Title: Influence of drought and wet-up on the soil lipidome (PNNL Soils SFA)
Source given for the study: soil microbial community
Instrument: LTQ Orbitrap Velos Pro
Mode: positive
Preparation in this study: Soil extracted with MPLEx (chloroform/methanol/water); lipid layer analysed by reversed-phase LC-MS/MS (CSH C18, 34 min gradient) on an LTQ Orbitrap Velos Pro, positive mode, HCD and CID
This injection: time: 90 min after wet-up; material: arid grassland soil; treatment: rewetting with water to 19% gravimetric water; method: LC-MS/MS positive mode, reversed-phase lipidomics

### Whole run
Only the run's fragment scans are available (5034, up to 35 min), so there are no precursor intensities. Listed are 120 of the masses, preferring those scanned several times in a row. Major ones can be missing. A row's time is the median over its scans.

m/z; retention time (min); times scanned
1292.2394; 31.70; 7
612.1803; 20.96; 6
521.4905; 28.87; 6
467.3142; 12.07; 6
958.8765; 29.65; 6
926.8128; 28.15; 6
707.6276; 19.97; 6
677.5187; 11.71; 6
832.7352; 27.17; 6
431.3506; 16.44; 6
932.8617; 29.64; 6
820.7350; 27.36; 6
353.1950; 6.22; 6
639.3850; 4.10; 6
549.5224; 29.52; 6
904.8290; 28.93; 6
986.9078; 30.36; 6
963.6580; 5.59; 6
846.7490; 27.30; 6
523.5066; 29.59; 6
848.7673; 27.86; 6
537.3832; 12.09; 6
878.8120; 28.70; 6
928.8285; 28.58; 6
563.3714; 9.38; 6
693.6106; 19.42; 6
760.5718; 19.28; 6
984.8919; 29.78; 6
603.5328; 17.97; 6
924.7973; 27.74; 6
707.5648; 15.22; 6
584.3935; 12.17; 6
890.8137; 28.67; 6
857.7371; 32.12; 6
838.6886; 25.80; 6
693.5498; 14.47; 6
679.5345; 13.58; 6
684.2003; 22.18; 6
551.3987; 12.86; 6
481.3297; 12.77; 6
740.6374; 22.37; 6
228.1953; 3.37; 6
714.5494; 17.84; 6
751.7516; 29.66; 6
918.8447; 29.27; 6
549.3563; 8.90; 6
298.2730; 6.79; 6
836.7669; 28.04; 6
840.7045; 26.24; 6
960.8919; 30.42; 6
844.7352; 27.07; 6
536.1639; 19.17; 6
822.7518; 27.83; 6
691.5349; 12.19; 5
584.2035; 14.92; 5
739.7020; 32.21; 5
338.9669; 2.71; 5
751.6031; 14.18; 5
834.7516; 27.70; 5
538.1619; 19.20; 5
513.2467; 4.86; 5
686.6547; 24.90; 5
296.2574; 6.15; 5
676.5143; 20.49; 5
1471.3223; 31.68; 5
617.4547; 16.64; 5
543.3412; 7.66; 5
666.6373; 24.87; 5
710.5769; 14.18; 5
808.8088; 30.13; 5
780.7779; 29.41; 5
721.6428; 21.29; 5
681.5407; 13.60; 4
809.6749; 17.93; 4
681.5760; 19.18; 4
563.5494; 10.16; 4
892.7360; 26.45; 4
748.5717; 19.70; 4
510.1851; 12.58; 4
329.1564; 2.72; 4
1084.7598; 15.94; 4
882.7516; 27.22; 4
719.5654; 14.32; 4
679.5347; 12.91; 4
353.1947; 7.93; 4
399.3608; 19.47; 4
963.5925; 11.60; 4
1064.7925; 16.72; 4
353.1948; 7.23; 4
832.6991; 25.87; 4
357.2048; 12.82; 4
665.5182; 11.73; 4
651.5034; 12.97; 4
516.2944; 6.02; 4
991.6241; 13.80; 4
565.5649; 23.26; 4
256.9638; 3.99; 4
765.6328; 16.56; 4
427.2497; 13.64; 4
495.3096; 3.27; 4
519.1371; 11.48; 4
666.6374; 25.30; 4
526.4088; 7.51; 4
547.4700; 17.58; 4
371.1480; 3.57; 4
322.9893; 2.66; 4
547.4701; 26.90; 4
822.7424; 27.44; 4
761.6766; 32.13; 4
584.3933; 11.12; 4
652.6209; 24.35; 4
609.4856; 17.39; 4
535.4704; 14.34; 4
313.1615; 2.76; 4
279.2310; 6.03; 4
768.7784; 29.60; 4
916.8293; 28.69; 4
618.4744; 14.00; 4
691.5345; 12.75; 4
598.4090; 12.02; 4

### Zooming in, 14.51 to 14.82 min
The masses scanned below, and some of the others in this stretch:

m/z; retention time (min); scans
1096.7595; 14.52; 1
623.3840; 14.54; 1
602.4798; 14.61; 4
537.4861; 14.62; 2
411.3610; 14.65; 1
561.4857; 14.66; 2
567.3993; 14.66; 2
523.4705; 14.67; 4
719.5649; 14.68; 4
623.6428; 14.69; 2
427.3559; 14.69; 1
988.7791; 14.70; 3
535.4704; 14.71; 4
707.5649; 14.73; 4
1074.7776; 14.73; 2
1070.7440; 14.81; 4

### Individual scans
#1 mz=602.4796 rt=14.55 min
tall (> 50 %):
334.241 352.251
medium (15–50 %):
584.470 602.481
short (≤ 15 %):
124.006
Tentative composition C34H68NO5S+. This scan alone may not settle the call.
Assigned peaks:
602.481 = C34H68NO5S+ (precursor)
584.470 = C34H66NO4S+ (H2O lost)
352.251 = C17H38NO4S+
334.241 = C17H36NO3S+
124.006 = C2H6NO3S+

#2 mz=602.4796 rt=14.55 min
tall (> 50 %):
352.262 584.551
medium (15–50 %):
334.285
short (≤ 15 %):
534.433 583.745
Tentative composition C34H68NO5S+. This scan alone may not settle the call.

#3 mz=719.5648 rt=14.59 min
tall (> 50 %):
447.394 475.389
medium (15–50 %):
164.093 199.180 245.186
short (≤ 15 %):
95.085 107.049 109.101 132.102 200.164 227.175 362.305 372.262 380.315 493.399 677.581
Tentative formulas, best first: C41H75N4O6+ 0.12; C39H80N2O7P+ 0.09. Small ions: 164.093 C7H10N5+, 132.102 C6H14NO2+.

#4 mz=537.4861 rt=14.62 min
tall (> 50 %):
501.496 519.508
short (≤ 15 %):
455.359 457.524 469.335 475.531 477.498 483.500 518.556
Composition C34H65O4+; not identified further. This scan alone may not settle the call. Much of the strong signal is not assigned to this ion.

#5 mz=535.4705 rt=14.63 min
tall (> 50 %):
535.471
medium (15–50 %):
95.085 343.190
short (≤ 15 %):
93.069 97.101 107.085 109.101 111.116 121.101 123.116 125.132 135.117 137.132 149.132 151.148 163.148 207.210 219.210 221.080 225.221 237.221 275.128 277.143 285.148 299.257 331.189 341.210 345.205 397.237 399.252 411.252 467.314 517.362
Small ions: 163.148 C12H19+, 151.148 C11H19+, 149.132 C11H17+, 137.132 C10H17+, 135.117 C10H15+, 125.132 C9H17+, 123.116 C9H15+, 121.101 C9H13+, 111.116 C8H15+, 109.101 C8H13+, 107.085 C8H11+, 97.101 C7H13+, 95.085 C7H11+, 93.069 C7H9+.

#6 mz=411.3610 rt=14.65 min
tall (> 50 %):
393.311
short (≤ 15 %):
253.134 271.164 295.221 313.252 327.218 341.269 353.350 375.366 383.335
Tentative composition C29H47O+. This scan alone may not settle the call. Much of the strong signal is not assigned to this ion.

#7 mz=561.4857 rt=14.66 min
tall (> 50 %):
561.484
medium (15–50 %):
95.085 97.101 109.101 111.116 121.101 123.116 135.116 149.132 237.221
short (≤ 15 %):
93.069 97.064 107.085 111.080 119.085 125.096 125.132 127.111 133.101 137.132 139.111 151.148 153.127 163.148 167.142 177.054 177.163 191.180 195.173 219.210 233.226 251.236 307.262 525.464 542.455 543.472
Tentative composition C36H65O4+.
Assigned peaks:
561.484 = C36H65O4+ (precursor)
307.262 = C20H35O2+
251.236 = C17H31O+
237.221 = C16H29O+
233.226 = C17H29+
219.210 = C16H27+
177.163 = C13H21+
177.054 = C10H9O3+
167.142 = C11H19O+
163.148 = C12H19+
153.127 = C10H17O+
151.148 = C11H19+
149.132 = C11H17+
139.111 = C9H15O+
137.132 = C10H17+
135.116 = C10H15+
133.101 = C10H13+
127.111 = C8H15O+
125.132 = C9H17+
125.096 = C8H13O+
123.116 = C9H15+
121.101 = C9H13+
111.116 = C8H15+
111.080 = C7H11O+
109.101 = C8H13+
107.085 = C8H11+
97.101 = C7H13+
97.064 = C6H9O+
95.085 = C7H11+
93.069 = C7H9+

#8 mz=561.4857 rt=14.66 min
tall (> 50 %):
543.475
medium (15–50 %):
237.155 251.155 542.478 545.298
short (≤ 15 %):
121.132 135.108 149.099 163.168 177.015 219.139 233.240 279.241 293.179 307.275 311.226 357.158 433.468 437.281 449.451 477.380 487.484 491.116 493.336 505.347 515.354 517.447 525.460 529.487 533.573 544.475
Tentative composition C36H65O4+.

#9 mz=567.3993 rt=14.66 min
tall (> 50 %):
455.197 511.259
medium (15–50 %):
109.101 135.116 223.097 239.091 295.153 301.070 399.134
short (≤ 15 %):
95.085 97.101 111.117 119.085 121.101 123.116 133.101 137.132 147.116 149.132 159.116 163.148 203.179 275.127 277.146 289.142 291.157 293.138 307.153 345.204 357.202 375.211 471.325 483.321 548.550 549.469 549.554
Small ions: 163.148 C12H19+, 159.116 C12H15+, 149.132 C11H17+, 147.116 C11H15+, 137.132 C10H17+, 135.116 C10H15+, 133.101 C10H13+, 123.116 C9H15+, 121.101 C9H13+, 119.085 C9H11+, 111.117 C8H15+, 109.101 C8H13+, 97.101 C7H13+, 95.085 C7H11+.

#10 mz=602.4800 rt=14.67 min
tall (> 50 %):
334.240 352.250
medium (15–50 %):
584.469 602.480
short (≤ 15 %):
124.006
Tentative composition C34H68NO5S+. This scan alone may not settle the call.
Assigned peaks:
602.480 = C34H68NO5S+ (precursor)
584.469 = C34H66NO4S+ (H2O lost)
352.250 = C17H38NO4S+
334.240 = C17H36NO3S+
124.006 = C2H6NO3S+

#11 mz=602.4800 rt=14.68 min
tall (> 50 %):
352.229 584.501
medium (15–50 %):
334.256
Tentative composition C34H68NO5S+. This scan alone may not settle the call.

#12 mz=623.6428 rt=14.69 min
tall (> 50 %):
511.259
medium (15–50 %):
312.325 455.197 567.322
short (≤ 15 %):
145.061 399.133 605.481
Tentative composition C40H83N2O2+. This scan alone may not settle the call. Much of the strong signal is not assigned to this ion.

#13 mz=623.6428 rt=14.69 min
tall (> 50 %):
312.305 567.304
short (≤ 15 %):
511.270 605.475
Tentative composition C40H83N2O2+. This scan alone may not settle the call.

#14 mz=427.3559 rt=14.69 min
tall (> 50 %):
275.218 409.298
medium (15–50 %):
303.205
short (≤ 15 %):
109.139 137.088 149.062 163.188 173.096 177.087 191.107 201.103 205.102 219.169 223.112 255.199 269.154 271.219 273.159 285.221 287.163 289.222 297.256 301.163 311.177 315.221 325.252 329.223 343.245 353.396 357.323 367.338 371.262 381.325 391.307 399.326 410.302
Composition C29H47O2+; not identified further. This scan alone may not settle the call. Much of the strong signal is not assigned to this ion.

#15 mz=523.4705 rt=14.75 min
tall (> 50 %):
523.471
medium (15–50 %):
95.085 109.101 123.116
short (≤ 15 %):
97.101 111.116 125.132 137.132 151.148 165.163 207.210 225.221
Tentative composition C33H63O4+.
Assigned peaks:
523.471 = C33H63O4+ (precursor)
225.221 = C15H29O+
207.210 = C15H27+
151.148 = C11H19+
137.132 = C10H17+
125.132 = C9H17+
123.116 = C9H15+
111.116 = C8H15+
109.101 = C8H13+
97.101 = C7H13+
95.085 = C7H11+

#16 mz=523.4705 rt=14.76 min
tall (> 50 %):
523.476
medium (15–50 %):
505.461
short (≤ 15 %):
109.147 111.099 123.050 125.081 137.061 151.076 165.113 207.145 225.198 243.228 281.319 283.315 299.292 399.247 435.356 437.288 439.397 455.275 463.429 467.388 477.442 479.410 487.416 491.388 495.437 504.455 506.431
Neutral losses: H2O to 505.461. Small ions: 125.081 C5H9N4+.

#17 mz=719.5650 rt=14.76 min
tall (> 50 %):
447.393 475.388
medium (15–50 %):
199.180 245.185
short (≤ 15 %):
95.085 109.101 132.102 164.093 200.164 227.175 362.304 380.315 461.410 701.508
Tentative formulas, best first: C39H80N2O7P+ 0.18. Small ions: 164.093 C7H10N5+, 132.102 C6H14NO2+.

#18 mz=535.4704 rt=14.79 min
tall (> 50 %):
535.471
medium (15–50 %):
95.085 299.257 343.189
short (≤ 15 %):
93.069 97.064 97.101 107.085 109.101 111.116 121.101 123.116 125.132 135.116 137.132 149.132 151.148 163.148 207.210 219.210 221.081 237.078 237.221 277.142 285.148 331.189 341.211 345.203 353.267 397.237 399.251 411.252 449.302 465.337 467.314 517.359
Small ions: 163.148 C12H19+, 151.148 C11H19+, 149.132 C11H17+, 137.132 C10H17+, 135.116 C10H15+, 125.132 C9H17+, 123.116 C9H15+, 121.101 C9H13+, 111.116 C8H15+, 109.101 C8H13+, 107.085 C8H11+, 97.101 C7H13+, 95.085 C7H11+, 93.069 C7H9+.

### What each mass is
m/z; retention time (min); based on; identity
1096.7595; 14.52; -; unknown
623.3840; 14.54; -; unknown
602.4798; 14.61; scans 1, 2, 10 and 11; tentatively C34H68NO5S+
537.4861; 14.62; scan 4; probably C34H65O4+ (the spectrum may be mixed)
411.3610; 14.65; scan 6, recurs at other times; tentatively C29H47O+ (the spectrum may be mixed) (perhaps background, or a peak's tail)
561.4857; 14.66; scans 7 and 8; tentatively C36H65O4+
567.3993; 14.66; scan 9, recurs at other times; unknown (perhaps background, or a peak's tail)
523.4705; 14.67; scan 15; tentatively C33H63O4+
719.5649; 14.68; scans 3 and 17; unknown
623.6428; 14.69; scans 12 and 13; tentatively C40H83N2O2+ (the spectrum may be mixed)
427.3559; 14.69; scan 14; probably C29H47O2+ (the spectrum may be mixed)
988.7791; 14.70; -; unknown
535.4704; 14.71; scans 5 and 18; unknown
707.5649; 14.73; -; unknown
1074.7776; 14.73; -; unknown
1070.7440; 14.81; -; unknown